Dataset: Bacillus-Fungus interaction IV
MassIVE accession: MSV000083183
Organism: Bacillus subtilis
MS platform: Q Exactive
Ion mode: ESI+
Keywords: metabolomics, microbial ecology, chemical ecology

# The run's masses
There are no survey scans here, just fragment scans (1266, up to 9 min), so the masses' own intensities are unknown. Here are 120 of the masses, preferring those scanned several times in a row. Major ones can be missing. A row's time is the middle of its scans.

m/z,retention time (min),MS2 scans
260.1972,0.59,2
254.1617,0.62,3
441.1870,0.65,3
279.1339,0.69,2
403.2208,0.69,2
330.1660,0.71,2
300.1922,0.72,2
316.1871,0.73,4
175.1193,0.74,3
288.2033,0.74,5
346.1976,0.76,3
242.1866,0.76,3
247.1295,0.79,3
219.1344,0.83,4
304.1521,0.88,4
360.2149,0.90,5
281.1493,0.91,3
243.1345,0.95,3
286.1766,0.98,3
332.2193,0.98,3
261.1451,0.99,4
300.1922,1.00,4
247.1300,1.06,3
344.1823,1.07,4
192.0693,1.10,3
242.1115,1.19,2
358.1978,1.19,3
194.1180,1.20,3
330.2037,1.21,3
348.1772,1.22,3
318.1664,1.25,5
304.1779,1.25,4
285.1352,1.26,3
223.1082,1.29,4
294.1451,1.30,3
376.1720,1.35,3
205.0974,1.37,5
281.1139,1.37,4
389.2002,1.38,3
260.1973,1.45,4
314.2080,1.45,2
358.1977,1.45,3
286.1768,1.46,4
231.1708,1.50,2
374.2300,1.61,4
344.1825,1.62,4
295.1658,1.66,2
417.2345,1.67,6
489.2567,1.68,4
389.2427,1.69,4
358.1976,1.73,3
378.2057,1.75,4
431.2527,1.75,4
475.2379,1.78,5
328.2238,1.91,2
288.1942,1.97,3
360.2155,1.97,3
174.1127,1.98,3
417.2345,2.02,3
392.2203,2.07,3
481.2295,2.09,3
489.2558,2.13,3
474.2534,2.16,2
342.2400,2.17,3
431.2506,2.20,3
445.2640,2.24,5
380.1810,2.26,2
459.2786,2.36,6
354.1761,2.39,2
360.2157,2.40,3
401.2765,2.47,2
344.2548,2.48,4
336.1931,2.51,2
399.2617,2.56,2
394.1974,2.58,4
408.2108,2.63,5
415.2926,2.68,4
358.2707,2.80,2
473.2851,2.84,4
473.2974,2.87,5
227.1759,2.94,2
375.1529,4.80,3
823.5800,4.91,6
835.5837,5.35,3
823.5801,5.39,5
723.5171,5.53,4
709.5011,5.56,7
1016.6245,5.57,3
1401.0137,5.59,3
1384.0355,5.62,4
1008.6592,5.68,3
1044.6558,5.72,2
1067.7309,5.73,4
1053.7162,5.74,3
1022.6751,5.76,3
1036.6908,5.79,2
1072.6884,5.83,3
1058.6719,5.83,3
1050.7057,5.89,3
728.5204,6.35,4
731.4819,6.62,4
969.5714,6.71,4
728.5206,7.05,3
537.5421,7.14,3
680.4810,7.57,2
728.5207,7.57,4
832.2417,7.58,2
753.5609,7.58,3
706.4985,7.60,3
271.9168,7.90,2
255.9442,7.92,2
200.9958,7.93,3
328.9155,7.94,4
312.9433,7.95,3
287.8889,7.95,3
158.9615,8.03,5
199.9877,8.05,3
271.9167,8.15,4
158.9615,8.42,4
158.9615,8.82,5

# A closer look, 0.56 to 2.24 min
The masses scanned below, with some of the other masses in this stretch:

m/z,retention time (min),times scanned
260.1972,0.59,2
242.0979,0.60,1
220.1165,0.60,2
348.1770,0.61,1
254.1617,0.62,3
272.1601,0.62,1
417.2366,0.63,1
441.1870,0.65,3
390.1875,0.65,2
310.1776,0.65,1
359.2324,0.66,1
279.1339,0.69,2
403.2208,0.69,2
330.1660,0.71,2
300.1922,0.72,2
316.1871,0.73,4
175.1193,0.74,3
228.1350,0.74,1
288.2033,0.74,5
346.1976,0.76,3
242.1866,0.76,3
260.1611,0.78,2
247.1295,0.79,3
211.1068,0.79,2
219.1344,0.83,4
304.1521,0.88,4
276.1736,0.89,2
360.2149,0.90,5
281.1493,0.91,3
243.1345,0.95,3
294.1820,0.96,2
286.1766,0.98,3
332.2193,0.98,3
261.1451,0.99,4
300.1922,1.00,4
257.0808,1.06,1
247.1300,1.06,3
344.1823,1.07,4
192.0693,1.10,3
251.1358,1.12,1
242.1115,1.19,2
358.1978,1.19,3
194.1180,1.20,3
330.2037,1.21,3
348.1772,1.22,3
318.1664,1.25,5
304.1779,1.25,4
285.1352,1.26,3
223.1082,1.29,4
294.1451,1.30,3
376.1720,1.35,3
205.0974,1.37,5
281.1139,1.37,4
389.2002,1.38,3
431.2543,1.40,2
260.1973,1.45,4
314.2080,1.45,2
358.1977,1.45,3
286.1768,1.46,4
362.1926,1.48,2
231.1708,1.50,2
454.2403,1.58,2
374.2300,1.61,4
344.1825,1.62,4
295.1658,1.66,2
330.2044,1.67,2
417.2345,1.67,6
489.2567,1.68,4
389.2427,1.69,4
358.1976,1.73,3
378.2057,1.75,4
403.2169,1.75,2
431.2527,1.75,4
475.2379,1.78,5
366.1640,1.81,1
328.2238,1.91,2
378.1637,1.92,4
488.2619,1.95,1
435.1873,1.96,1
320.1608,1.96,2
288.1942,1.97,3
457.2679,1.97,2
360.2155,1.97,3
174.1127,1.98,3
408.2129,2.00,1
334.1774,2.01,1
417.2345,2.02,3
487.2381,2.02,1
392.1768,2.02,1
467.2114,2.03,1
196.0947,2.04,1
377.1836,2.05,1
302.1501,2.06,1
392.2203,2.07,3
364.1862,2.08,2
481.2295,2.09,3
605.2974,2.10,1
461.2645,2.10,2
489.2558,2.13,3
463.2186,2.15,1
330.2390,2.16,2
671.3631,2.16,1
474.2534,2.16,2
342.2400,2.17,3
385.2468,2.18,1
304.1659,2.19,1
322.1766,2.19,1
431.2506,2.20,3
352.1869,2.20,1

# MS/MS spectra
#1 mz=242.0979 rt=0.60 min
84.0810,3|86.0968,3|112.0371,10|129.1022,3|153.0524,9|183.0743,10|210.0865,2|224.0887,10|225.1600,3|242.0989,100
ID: Low-mass fragments fit 86.0968 C5H12N+, 84.0810 C5H10N+. Often a marker: 86.0968 (leucine or isoleucine immonium), 84.0810 (lysine or pipecolate immonium); isomers are possible.

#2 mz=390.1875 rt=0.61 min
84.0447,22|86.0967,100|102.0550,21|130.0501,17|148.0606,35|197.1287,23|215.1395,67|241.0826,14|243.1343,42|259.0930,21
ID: Tentatively Leu-Glu-Glu, CC(C)CC(N)C(=O)NC(CCC(=O)O)C(=O)NC(CCC(=O)O)C(=O)O or a related isomer (C16H27N3O8, [M+H]+). Estimated probability 0.52.
Chance of each structure for C16H27N3O8 [M+H]+:
  Leu-Glu-Glu, CC(C)CC(N)C(=O)NC(CCC(=O)O)C(=O)NC(CCC(=O)O)C(=O)O (0.40)
  Ile-Glu-Glu, CCC(C)C(N)C(=O)NC(CCC(=O)O)C(=O)NC(CCC(=O)O)C(=O)O (0.06)
  not listed (0.54)
Assigned peaks:
  259.0930 C10H15N2O6+
  243.1343 C11H19N2O4+
  241.0826 C10H13N2O5+
  215.1395 C10H19N2O3+
  197.1287 C10H17N2O2+
  148.0606 C5H10NO4+
  130.0501 C5H8NO3+
  102.0550 C4H8NO2+
  86.0967 C5H12N+
  84.0447 C4H6NO+

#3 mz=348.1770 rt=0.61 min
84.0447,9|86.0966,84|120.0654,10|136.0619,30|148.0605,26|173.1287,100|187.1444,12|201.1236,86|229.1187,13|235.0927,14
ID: C14H26N3O7+; most likely C14H25N3O7 as [M+H]+. No structure assigned. Estimated probability 0.99.
Chance of each structure for C14H25N3O7 [M+H]+:
  Leu-Ser-Glu, CC(C)CC(N)C(=O)NC(CO)C(=O)NC(CCC(=O)O)C(=O)O (0.17)
  not listed (0.83)
Assigned peaks:
  235.0927 C8H15N2O6+
  229.1187 C10H17N2O4+
  201.1236 C9H17N2O3+
  187.1444 C9H19N2O2+
  173.1287 C8H17N2O2+
  148.0605 C5H10NO4+
  120.0654 C4H10NO3+
  86.0966 C5H12N+
  84.0447 C4H6NO+

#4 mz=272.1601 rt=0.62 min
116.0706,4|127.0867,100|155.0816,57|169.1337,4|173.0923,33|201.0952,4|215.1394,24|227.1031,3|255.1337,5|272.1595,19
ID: Tentatively Gly-Pro-Val, CC(C)C(NC(=O)C1CCCN1C(=O)CN)C(=O)O or a related isomer (C12H21N3O4, [M+H]+). Estimated probability 0.54.
Assigned peaks:
  272.1595 C12H22N3O4+ precursor
  255.1337 C12H19N2O4+ (loss of NH3)
  215.1394 C10H19N2O3+ (loss of C2H3NO)
  173.0923 C7H13N2O3+ (loss of C5H9NO)
  155.0816 C7H11N2O2+
  127.0867 C6H11N2O+
  116.0706 C5H10NO2+

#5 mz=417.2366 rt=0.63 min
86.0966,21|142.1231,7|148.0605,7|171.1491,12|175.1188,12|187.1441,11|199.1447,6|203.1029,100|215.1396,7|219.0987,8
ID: Low-mass fragments fit 142.1231 C8H16NO+, 86.0966 C5H12N+. Often a marker: 86.0966 (leucine or isoleucine immonium); isomers are possible.

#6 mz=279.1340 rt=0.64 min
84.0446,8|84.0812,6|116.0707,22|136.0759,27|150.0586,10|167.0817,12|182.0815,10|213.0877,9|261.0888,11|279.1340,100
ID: C14H19N2O4+; most likely C14H18N2O4 as [M+H]+. No structure assigned. Estimated probability 0.90.
Assigned peaks:
  279.1340 C14H19N2O4+ precursor
  213.0877 C9H13N2O4+ (loss of C5H6)
  182.0815 C9H12NO3+ (loss of C5H7NO)
  167.0817 C8H11N2O2+
  136.0759 C8H10NO+
  116.0707 C5H10NO2+
  84.0812 C5H10N+
  84.0446 C4H6NO+

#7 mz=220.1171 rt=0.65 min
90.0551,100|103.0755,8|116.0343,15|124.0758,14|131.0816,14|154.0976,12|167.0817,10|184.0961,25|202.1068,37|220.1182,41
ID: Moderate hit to pantothenic acid, CC(C)(CO)C(O)C(=O)NCCC(=O)O; C9H17NO5 as [M+H]+. The formula is firmer than the structure.
Assigned peaks:
  220.1182 C9H18NO5+ precursor
  202.1068 C9H16NO4+ (loss of H2O)
  184.0961 C9H14NO3+ (loss of 2 H2O)
  124.0758 C7H10NO+
  116.0343 C4H6NO3+
  103.0755 C5H11O2+
  90.0551 C3H8NO2+

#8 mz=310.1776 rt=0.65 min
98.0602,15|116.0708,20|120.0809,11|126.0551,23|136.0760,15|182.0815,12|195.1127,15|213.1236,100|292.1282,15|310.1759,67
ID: Likely Pro-Pro-Pro, O=C(O)C1CCCN1C(=O)C1CCCN1C(=O)C1CCCN1 or a close isomer (C15H23N3O4, [M+H]+). Estimated probability 0.77.
Assigned peaks:
  310.1759 C15H24N3O4+ precursor
  213.1236 C10H17N2O3+ (loss of C5H7NO)
  195.1127 C10H15N2O2+
  182.0815 C9H12NO3+
  136.0760 C8H10NO+
  126.0551 C6H8NO2+
  120.0809 C8H10N+
  116.0708 C5H10NO2+
  98.0602 C5H8NO+

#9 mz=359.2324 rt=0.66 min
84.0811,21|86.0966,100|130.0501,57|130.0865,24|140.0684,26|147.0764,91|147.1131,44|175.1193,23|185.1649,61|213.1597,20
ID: Ranked ion formulas (unconfirmed): C21H31N2O3+ 0.66. Top candidate: [M+H]+ of C21H30N2O3. If C21H31N2O3+: assigned ions: 213.1597 C11H21N2O2+, 185.1649 C10H21N2O+, 147.1131 C6H15N2O2+, 147.0764 C5H11N2O3+, 130.0865 C6H12NO2+, 130.0501 C5H8NO3+, 86.0966 C5H12N+, 84.0811 C5H10N+.

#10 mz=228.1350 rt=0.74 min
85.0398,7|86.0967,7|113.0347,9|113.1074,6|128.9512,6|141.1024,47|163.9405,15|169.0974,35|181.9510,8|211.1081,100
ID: C10H18N3O3+; most likely C10H17N3O3 as [M+H]+. No structure assigned. Estimated probability 0.87.
Chance of each structure for C10H17N3O3 [M+H]+:
  Cordycedipeptide A, CCC(C)C1NC(=O)C(CC(N)=O)NC1=O (0.39)
  CC(C)CC1NC(=O)C(CC(N)=O)NC1=O (0.20)
  not listed (0.41)
Assigned peaks:
  211.1081 C10H15N2O3+ (loss of NH3)
  169.0974 C8H13N2O2+ (loss of C2H5NO)
  141.1024 C7H13N2O+ (loss of C3H5NO2)
  113.1074 C6H13N2+
  113.0347 C4H5N2O2+
  86.0967 C5H12N+
  85.0398 C3H5N2O+

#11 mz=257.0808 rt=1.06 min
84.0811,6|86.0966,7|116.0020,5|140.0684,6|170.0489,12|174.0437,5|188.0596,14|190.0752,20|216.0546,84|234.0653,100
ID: Reads as calcium adduct ion (CaC9H17N2O4+). Estimated probability 0.66.

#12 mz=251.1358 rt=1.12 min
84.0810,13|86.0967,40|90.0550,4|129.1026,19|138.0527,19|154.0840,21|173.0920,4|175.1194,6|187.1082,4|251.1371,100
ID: C11H20N2NaO3+; most likely C11H20N2O3 as [M+Na]+. No structure assigned. Another ion of the same compound would help confirm this. Estimated probability 0.80.
Assigned peaks:
  251.1371 C11H20N2NaO3+ precursor
  187.1082 C8H15N2O3+ (loss of C3H5Na)
  173.0920 C7H13N2O3+ (loss of C4H7Na)
  154.0840 C6H13NNaO2+ (loss of C5H7NO)
  138.0527 C5H9NNaO2+
  129.1026 C6H13N2O+
  90.0550 C3H8NO2+
  86.0967 C5H12N+
  84.0810 C5H10N+

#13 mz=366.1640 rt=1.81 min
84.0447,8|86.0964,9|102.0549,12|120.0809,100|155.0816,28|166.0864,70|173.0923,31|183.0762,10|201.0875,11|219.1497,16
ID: Tentatively Glu-Ala-Phe, CC(NC(=O)C(N)CCC(=O)O)C(=O)NC(Cc1ccccc1)C(=O)O or a related isomer (C17H23N3O6, [M+H]+). Estimated probability 0.52.
Chance of each structure for C17H23N3O6 [M+H]+:
  Glu-Ala-Phe, CC(NC(=O)C(N)CCC(=O)O)C(=O)NC(Cc1ccccc1)C(=O)O (0.19)
  Ala-Glu-Phe, CC(N)C(=O)NC(CCC(=O)O)C(=O)NC(Cc1ccccc1)C(=O)O (0.09)
  not listed (0.72)
Assigned peaks:
  219.1497 C13H19N2O+
  201.0875 C8H13N2O4+
  183.0762 C8H11N2O3+
  173.0923 C7H13N2O3+
  166.0864 C9H12NO2+
  155.0816 C7H11N2O2+
  120.0809 C8H10N+
  102.0549 C4H8NO2+
  86.0964 C5H12N+
  84.0447 C4H6NO+

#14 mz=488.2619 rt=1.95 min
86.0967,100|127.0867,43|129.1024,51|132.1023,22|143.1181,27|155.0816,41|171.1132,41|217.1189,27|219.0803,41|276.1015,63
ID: Low-mass fragments fit 171.1132 C8H15N2O2+, 155.0816 C7H11N2O2+, 143.1181 C7H15N2O+, 132.1023 C6H14NO2+, 129.1024 C6H13N2O+, 127.0867 C6H11N2O+, 86.0967 C5H12N+. Often a marker: 86.0967 (leucine or isoleucine immonium); isomers are possible.

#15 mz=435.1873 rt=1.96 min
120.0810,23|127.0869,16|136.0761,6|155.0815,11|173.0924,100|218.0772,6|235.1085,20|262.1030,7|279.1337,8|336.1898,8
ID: C20H27N4O7+; most likely C20H26N4O7 as [M+H]+. No structure assigned. A better scan would help confirm this. Estimated probability 0.79.
Chance of each structure for C20H26N4O7 [M+H]+:
  NC(CC(=O)O)C(=O)NCC(=O)N1CCCC1C(=O)NC(Cc1ccccc1)C(=O)O (in silico) (0.14)
  not listed (0.86)
Assigned peaks:
  279.1337 C14H19N2O4+
  262.1030 C9H16N3O6+
  235.1085 C12H15N2O3+
  218.0772 C7H12N3O5+
  173.0924 C7H13N2O3+
  155.0815 C7H11N2O2+
  136.0761 C8H10NO+
  127.0869 C6H11N2O+
  120.0810 C8H10N+

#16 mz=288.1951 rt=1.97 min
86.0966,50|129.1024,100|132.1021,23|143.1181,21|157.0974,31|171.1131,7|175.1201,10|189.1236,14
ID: Low-mass fragments fit 132.1021 C6H14NO2+, 86.0966 C5H12N+. Often a marker: 86.0966 (leucine or isoleucine immonium); isomers are possible.

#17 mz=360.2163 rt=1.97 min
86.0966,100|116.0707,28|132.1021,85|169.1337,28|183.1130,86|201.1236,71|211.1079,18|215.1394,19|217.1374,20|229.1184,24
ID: Low-mass fragments fit 169.1337 C9H17N2O+, 132.1021 C6H14NO2+, 116.0707 C5H10NO2+, 86.0966 C5H12N+. Often a marker: 86.0966 (leucine or isoleucine immonium); isomers are possible.

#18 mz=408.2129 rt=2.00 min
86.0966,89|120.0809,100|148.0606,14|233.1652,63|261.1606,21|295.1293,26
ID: C20H30N3O6+; most likely C20H29N3O6 as [M+H]+. No structure assigned. Estimated probability 1.00.
Chance of each structure for C20H29N3O6 [M+H]+:
  Leu-Phe-Glu, CC(C)CC(N)C(=O)NC(Cc1ccccc1)C(=O)NC(CCC(=O)O)C(=O)O (0.28)
  Ile-Phe-Glu, CCC(C)C(N)C(=O)NC(Cc1ccccc1)C(=O)NC(CCC(=O)O)C(=O)O (0.17)
  not listed (0.55)
Assigned peaks:
  295.1293 C14H19N2O5+
  261.1606 C15H21N2O2+
  233.1652 C14H21N2O+
  148.0606 C5H10NO4+
  120.0809 C8H10N+
  86.0966 C5H12N+

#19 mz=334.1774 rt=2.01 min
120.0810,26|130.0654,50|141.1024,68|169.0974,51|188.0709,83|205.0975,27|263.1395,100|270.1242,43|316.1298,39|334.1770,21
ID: Tentatively Ala-Pro-Phe, CC(N)C(=O)N1CCCC1C(=O)NC(Cc1ccccc1)C(=O)O or a related isomer (C17H23N3O4, [M+H]+). Estimated probability 0.56.
Assigned peaks:
  334.1770 C17H24N3O4+ precursor
  270.1242 C15H16N3O2+
  263.1395 C14H19N2O3+ (loss of C3H5NO)
  205.0975 C11H13N2O2+
  188.0709 C11H10NO2+
  169.0974 C8H13N2O2+
  141.1024 C7H13N2O+
  130.0654 C9H8N+
  120.0810 C8H10N+

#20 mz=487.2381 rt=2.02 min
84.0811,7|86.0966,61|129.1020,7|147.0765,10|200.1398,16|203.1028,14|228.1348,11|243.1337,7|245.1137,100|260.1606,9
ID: C21H35N4O9+; most likely C21H34N4O9 as [M+H]+. No structure assigned. Estimated probability 0.80.
Assigned peaks:
  260.1606 C11H22N3O4+
  245.1137 C10H17N2O5+
  243.1337 C11H19N2O4+
  228.1348 C10H18N3O3+
  203.1028 C8H15N2O4+
  200.1398 C9H18N3O2+
  147.0765 C5H11N2O3+
  129.1020 C6H13N2O+
  86.0966 C5H12N+
  84.0811 C5H10N+

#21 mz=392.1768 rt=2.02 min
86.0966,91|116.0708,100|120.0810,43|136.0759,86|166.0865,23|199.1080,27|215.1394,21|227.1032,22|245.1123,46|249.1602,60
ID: Low-mass fragments fit 136.0759 C8H10NO+, 120.0810 C8H10N+, 116.0708 C5H10NO2+, 86.0966 C5H12N+. Often a marker: 136.0759 (tyrosine immonium), 120.0810 (phenylalanine immonium), 86.0966 (leucine or isoleucine immonium); isomers are possible.

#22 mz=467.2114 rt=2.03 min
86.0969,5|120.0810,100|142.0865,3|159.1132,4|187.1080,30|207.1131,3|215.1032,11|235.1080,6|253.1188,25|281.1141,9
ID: Ion formula probably C21H31N4O8+. A better scan would help confirm this. Estimated probability 0.55.
Assigned peaks:
  281.1141 C13H17N2O5+
  253.1188 C12H17N2O4+
  235.1080 C12H15N2O3+
  215.1032 C9H15N2O4+
  187.1080 C8H15N2O3+
  120.0810 C8H10N+
  86.0969 C5H12N+

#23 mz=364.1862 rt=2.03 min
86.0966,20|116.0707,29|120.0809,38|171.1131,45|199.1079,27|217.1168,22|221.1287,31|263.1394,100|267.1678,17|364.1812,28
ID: Likely Thr-Pro-Phe, CC(O)C(N)C(=O)N1CCCC1C(=O)NC(Cc1ccccc1)C(=O)O or a close isomer (C18H25N3O5, [M+H]+). Estimated probability 0.75.
Assigned peaks:
  263.1394 C14H19N2O3+
  221.1287 C12H17N2O2+
  199.1079 C9H15N2O3+
  171.1131 C8H15N2O2+
  120.0809 C8H10N+
  116.0707 C5H10NO2+
  86.0966 C5H12N+

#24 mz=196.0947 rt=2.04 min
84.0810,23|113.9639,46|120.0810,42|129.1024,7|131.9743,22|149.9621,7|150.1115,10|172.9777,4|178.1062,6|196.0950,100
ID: C8H15NNaO3+; most likely C8H15NO3 as [M+Na]+. No structure assigned.

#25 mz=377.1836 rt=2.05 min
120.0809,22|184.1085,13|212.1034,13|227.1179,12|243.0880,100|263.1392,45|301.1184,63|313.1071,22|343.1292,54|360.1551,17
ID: Tentatively Asn-Pro-Phe, NC(=O)CC(N)C(=O)N1CCCC1C(=O)NC(Cc1ccccc1)C(=O)O or a related isomer (C18H24N4O5, [M+H]+). Estimated probability 0.56.
Assigned peaks:
  360.1551 C18H22N3O5+ (loss of NH3)
  313.1071 C16H15N3O4+•
  301.1184 C16H17N2O4+ (loss of C2H8N2O)
  263.1392 C14H19N2O3+
  243.0880 C12H11N4O2+
  227.1179 C14H15N2O+
  212.1034 C9H14N3O3+
  184.1085 C8H14N3O2+
  120.0809 C8H10N+

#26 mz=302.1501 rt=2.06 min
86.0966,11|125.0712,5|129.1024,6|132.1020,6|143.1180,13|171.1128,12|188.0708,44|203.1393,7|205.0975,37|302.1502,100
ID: Likely prolyltryptophan, O=C(O)C(Cc1c[nH]c2ccccc12)NC(=O)C1CCCN1 or a close isomer (C16H19N3O3, [M+H]+). Estimated probability 0.73.
Assigned peaks:
  302.1502 C16H20N3O3+ precursor
  205.0975 C11H13N2O2+ (loss of C5H7NO)
  188.0708 C11H10NO2+
  171.1128 C8H15N2O2+
  143.1180 C7H15N2O+
  132.1020 C6H14NO2+
  129.1024 C6H13N2O+
  125.0712 C6H9N2O+
  86.0966 C5H12N+

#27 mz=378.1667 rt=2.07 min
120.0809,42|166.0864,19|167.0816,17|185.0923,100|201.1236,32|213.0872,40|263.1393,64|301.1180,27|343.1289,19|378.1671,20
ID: Tentatively Asp-Pro-Phe, NC(CC(=O)O)C(=O)N1CCCC1C(=O)NC(Cc1ccccc1)C(=O)O or a related isomer (C18H23N3O6, [M+H]+). Estimated probability 0.54.
Assigned peaks:
  378.1671 C18H24N3O6+ precursor
  343.1289 C18H19N2O5+ (loss of H2O + NH3)
  301.1180 C16H17N2O4+ (loss of C2H7NO2)
  263.1393 C14H19N2O3+
  213.0872 C9H13N2O4+
  201.1236 C9H17N2O3+
  185.0923 C8H13N2O3+
  167.0816 C8H11N2O2+
  166.0864 C9H12NO2+
  120.0809 C8H10N+

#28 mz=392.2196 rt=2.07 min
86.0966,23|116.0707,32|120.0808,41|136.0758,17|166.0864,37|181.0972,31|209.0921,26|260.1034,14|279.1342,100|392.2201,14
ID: Tentatively Ile-Pro-Tyr, CCC(C)C(N)C(=O)N1CCCC1C(=O)NC(Cc1ccc(O)cc1)C(=O)O or a related isomer (C20H29N3O5, [M+H]+). Estimated probability 0.51.
Assigned peaks:
  392.2201 C20H30N3O5+ precursor
  279.1342 C14H19N2O4+
  260.1034 C13H14N3O3+
  209.0921 C10H13N2O3+
  181.0972 C9H13N2O2+
  166.0864 C9H12NO2+
  136.0758 C8H10NO+
  120.0808 C8H10N+
  116.0707 C5H10NO2+
  86.0966 C5H12N+

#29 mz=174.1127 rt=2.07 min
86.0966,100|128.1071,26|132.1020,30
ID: Comes out with scan 24, and together they fit one molecule, C8H15NO3, as [M+Na]+ there and [M+H]+ here. Tentatively N-acetyl-l-leucine, CC(=O)NC(CC(C)C)C(=O)O or a related isomer (C8H15NO3, [M+H]+). Estimated probability 0.63.
Assigned peaks:
  132.1020 C6H14NO2+ (loss of C2H2O)
  128.1071 C7H14NO+ (loss of CH2O2)
  86.0966 C5H12N+ (loss of C3H4O3)

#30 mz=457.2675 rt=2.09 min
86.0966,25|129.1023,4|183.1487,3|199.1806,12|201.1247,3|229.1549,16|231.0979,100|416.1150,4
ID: C21H37N4O7+; most likely C21H36N4O7 as [M+H]+. No structure assigned. A better scan would help confirm this. Estimated probability 0.82.
Assigned peaks:
  231.0979 C9H15N2O5+
  229.1549 C11H21N2O3+
  199.1806 C11H23N2O+
  129.1023 C6H13N2O+
  86.0966 C5H12N+

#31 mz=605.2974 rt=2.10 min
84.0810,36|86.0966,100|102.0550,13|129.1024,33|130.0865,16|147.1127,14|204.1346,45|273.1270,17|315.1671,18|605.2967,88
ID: C25H45N6O9S+; most likely C25H44N6O9S as [M+H]+. No structure assigned. Estimated probability 0.81. Likely class: Polypeptides.
Assigned peaks:
  605.2967 C25H45N6O9S+ precursor
  315.1671 C13H23N4O5+
  204.1346 C8H18N3O3+
  147.1127 C6H15N2O2+
  130.0865 C6H12NO2+
  129.1024 C6H13N2O+
  102.0550 C4H8NO2+
  86.0966 C5H12N+
  84.0810 C5H10N+

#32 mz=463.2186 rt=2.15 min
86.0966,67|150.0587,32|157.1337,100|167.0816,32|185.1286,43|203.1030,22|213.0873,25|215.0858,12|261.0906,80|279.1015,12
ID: Ion formula probably C22H31N4O7+. Another ion of the same compound would help confirm this. Estimated probability 0.53.
Assigned peaks:
  215.0858 C17H11+
  213.0873 C9H13N2O4+
  203.1030 C8H15N2O4+
  185.1286 C9H17N2O2+
  167.0816 C8H11N2O2+
  157.1337 C8H17N2O+
  86.0966 C5H12N+

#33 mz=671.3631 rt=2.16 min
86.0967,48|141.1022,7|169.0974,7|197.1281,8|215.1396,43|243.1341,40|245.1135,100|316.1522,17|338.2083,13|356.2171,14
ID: Low-mass fragments fit 169.0974 C8H13N2O2+, 86.0967 C5H12N+. Often a marker: 86.0967 (leucine or isoleucine immonium); isomers are possible.

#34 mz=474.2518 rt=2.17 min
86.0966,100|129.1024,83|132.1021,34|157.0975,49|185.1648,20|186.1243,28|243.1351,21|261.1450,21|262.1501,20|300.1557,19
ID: Low-mass fragments fit 157.0975 C7H13N2O2+, 132.1021 C6H14NO2+, 129.1024 C6H13N2O+, 86.0966 C5H12N+. Often a marker: 86.0966 (leucine or isoleucine immonium); isomers are possible.

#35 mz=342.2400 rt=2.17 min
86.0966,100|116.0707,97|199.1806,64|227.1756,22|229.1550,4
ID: Tentatively Ile-Ile-Pro, CCC(C)C(N)C(=O)NC(C(=O)N1CCCC1C(=O)O)C(C)CC or a related isomer (C17H31N3O4, [M+H]+). Estimated probability 0.52.
Chance of each structure for C17H31N3O4 [M+H]+:
  Ile-Ile-Pro, CCC(C)C(N)C(=O)NC(C(=O)N1CCCC1C(=O)O)C(C)CC (0.25)
  Ile-Leu-Pro, CCC(C)C(N)C(=O)NC(CC(C)C)C(=O)N1CCCC1C(=O)O (0.08)
  Leu-Ile-Pro, CCC(C)C(NC(=O)C(N)CC(C)C)C(=O)N1CCCC1C(=O)O (0.05)
  Leu-Leu-Pro, CC(C)CC(N)C(=O)NC(CC(C)C)C(=O)N1CCCC1C(=O)O (0.05)
  not listed (0.57)
Assigned peaks:
  229.1550 C11H21N2O3+
  227.1756 C12H23N2O2+
  199.1806 C11H23N2O+
  116.0707 C5H10NO2+
  86.0966 C5H12N+

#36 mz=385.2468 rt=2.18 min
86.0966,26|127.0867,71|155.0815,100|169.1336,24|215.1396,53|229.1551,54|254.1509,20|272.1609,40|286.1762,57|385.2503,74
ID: Low-mass fragments fit 127.0867 C6H11N2O+, 86.0966 C5H12N+. Often a marker: 86.0966 (leucine or isoleucine immonium); isomers are possible.

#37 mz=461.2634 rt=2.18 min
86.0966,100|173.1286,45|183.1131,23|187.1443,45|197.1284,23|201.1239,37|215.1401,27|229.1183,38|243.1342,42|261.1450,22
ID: C20H37N4O8+; most likely C20H36N4O8 as [M+H]+. No structure assigned. A better scan would help confirm this. Estimated probability 0.71.
Assigned peaks:
  261.1450 C11H21N2O5+
  243.1342 C11H19N2O4+
  229.1183 C10H17N2O4+
  215.1401 C10H19N2O3+
  201.1239 C9H17N2O3+
  197.1284 C10H17N2O2+
  187.1443 C9H19N2O2+
  183.1131 C9H15N2O2+
  173.1286 C8H17N2O2+
  86.0966 C5H12N+

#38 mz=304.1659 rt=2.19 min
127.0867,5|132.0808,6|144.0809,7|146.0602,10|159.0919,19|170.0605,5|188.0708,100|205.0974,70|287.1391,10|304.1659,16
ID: Tentatively Val-trp, CC(C)C(N)C(=O)NC(Cc1c[nH]c2ccccc12)C(=O)O or a related isomer (C16H21N3O3, [M+H]+). Estimated probability 0.63.
Assigned peaks:
  304.1659 C16H22N3O3+ precursor
  287.1391 C16H19N2O3+ (loss of NH3)
  205.0974 C11H13N2O2+ (loss of C5H9NO)
  188.0708 C11H10NO2+
  170.0605 C11H8NO+
  159.0919 C10H11N2+
  146.0602 C9H8NO+
  144.0809 C10H10N+
  132.0808 C9H10N+
  127.0867 C6H11N2O+

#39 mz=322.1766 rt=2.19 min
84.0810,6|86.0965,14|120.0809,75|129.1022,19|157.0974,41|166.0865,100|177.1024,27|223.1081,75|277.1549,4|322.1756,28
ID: Likely Val-Gly-Phe, CC(C)C(N)C(=O)NCC(=O)NC(Cc1ccccc1)C(=O)O or a close isomer (C16H23N3O4, [M+H]+). Estimated probability 0.74. Likely class: Polypeptides.
Assigned peaks:
  322.1756 C16H24N3O4+ precursor
  223.1081 C11H15N2O3+ (loss of C5H9NO)
  177.1024 C10H13N2O+
  166.0865 C9H12NO2+
  157.0974 C7H13N2O2+
  129.1022 C6H13N2O+
  120.0809 C8H10N+
  86.0965 C5H12N+
  84.0810 C5H10N+

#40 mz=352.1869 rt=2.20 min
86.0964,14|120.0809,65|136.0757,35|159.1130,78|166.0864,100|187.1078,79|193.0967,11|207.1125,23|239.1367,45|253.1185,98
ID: Tentatively Val-Ser-Phe, CC(C)C(N)C(=O)NC(CO)C(=O)NC(Cc1ccccc1)C(=O)O or a related isomer (C17H25N3O5, [M+H]+). Estimated probability 0.64. Likely class: Polypeptides.
Assigned peaks:
  253.1185 C12H17N2O4+ (loss of C5H9NO)
  207.1125 C11H15N2O2+
  193.0967 C10H13N2O2+
  187.1078 C8H15N2O3+
  166.0864 C9H12NO2+
  159.1130 C7H15N2O2+
  136.0757 C8H10NO+
  120.0809 C8H10N+
  86.0964 C5H12N+

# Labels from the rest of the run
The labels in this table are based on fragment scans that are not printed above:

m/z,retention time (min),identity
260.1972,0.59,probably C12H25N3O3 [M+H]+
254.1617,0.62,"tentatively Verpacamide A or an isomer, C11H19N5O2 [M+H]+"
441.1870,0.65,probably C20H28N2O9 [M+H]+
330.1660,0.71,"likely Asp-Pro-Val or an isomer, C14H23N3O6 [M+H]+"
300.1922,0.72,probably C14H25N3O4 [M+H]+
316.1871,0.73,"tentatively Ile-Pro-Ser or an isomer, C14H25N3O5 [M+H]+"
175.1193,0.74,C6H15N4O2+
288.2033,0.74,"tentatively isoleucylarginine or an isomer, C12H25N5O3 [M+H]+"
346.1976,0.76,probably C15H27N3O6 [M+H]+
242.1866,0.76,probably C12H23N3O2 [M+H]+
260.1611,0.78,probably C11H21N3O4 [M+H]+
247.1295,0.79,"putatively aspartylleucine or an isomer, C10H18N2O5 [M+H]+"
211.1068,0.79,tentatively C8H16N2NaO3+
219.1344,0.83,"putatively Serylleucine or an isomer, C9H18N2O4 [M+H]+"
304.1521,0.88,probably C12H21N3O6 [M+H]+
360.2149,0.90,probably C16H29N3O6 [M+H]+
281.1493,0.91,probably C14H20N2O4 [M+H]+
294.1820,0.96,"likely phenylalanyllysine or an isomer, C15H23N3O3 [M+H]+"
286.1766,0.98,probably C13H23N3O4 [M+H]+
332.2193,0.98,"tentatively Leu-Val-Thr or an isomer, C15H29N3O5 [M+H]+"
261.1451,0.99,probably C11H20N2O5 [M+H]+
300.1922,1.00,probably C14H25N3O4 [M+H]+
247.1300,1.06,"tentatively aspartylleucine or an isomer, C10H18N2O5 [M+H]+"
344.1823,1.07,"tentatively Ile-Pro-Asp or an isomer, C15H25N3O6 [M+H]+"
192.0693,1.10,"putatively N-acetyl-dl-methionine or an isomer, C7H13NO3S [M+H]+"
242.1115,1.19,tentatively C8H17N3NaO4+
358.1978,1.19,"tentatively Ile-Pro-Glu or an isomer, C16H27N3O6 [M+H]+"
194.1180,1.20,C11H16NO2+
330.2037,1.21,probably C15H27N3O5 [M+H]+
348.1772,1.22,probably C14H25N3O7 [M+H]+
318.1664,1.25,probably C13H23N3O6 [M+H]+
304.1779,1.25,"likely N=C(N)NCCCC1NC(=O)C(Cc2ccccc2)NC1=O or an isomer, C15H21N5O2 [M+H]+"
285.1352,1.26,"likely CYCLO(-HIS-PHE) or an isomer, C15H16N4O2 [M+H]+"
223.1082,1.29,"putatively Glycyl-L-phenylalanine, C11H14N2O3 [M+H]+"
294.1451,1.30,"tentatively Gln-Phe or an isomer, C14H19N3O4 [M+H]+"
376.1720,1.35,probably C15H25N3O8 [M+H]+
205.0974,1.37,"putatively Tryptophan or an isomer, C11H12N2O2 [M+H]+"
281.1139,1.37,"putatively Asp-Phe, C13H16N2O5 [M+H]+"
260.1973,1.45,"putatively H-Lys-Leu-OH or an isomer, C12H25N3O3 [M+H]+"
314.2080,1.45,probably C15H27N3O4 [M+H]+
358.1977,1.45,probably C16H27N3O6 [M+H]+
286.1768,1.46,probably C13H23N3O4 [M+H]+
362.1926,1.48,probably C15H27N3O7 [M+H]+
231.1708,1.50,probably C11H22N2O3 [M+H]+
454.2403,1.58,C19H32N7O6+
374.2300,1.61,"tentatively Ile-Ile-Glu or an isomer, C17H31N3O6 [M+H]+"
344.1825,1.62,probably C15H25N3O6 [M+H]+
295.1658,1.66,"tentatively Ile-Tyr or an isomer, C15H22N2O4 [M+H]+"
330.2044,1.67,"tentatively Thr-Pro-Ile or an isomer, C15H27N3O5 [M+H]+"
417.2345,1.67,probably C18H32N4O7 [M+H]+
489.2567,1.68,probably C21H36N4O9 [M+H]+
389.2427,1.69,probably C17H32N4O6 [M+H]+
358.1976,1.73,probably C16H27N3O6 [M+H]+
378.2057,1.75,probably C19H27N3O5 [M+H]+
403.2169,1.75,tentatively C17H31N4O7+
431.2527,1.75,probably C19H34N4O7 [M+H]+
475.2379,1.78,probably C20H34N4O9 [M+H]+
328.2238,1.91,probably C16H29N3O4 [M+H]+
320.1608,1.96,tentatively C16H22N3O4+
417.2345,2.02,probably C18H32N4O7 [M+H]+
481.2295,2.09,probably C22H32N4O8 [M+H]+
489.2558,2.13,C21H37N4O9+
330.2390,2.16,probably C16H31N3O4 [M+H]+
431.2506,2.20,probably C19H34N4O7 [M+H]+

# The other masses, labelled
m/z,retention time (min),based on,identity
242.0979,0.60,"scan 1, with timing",probably [M+Na]+ of the molecule that gives 220.1165 (tentatively pantothenic acid or an isomer)
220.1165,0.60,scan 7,"tentatively pantothenic acid or an isomer, C9H17NO5 [M+H]+"
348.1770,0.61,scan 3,probably C14H25N3O7 [M+H]+
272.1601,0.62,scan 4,"tentatively Gly-Pro-Val or an isomer, C12H21N3O4 [M+H]+"
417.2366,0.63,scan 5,unassigned
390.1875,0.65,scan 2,"tentatively Leu-Glu-Glu or an isomer, C16H27N3O8 [M+H]+"
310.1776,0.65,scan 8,"likely Pro-Pro-Pro or an isomer, C15H23N3O4 [M+H]+"
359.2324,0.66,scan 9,unassigned
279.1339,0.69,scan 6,probably C14H18N2O4 [M+H]+
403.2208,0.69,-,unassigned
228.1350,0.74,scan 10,probably C10H17N3O3 [M+H]+
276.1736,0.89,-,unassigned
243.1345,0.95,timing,probably [M+H-H2O]+ of the molecule that gives 261.1451 (C11H20N2O5)
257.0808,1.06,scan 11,probably a calcium adduct ion
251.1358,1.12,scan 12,probably C11H20N2O3 [M+Na]+
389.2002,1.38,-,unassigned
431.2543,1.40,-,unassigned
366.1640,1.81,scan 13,"tentatively Glu-Ala-Phe or an isomer, C17H23N3O6 [M+H]+"
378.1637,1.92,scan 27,"tentatively Asp-Pro-Phe or an isomer, C18H23N3O6 [M+H]+"
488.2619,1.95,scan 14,unassigned
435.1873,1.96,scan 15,probably C20H26N4O7 [M+H]+
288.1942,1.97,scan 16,unassigned
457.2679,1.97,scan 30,probably C21H36N4O7 [M+H]+
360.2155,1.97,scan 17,unassigned
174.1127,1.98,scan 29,"tentatively N-acetyl-l-leucine or an isomer, C8H15NO3 [M+H]+"
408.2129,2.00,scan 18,probably C20H29N3O6 [M+H]+
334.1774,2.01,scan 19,"tentatively Ala-Pro-Phe or an isomer, C17H23N3O4 [M+H]+"
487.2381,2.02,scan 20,probably C21H34N4O9 [M+H]+
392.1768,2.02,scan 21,unassigned
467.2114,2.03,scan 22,tentatively C21H31N4O8+
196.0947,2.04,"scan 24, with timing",probably [M+Na]+ of the molecule that gives 174.1127 (tentatively N-acetyl-l-leucine or an isomer)
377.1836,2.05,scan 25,"tentatively Asn-Pro-Phe or an isomer, C18H24N4O5 [M+H]+"
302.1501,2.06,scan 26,"likely prolyltryptophan or an isomer, C16H19N3O3 [M+H]+"
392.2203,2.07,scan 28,"tentatively Ile-Pro-Tyr or an isomer, C20H29N3O5 [M+H]+"
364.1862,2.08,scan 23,"likely Thr-Pro-Phe or an isomer, C18H25N3O5 [M+H]+"
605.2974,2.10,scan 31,probably C25H44N6O9S [M+H]+
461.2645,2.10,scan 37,probably C20H36N4O8 [M+H]+
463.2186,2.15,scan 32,tentatively C22H31N4O7+
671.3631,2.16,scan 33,unassigned
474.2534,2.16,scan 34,unassigned
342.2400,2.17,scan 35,"tentatively Ile-Ile-Pro or an isomer, C17H31N3O4 [M+H]+"
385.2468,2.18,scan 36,unassigned
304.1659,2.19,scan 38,"tentatively Val-trp or an isomer, C16H21N3O3 [M+H]+"
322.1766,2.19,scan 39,"likely Val-Gly-Phe or an isomer, C16H23N3O4 [M+H]+"
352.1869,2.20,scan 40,"tentatively Val-Ser-Phe or an isomer, C17H25N3O5 [M+H]+"

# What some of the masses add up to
- At 0.60 min, 2 masses probably come from one molecule, tentatively pantothenic acid or an isomer (C9H17NO5): 220.1165 [M+H]+ and 242.0979 [M+Na]+.
- At 0.99 min, 2 masses probably come from one molecule, C11H20N2O5: 261.1451 [M+H]+ and 243.1345 [M+H-H2O]+.
- At 1.98 min, 2 masses probably come from one molecule, tentatively N-acetyl-l-leucine or an isomer (C8H15NO3): 174.1127 [M+H]+ and 196.0947 [M+Na]+.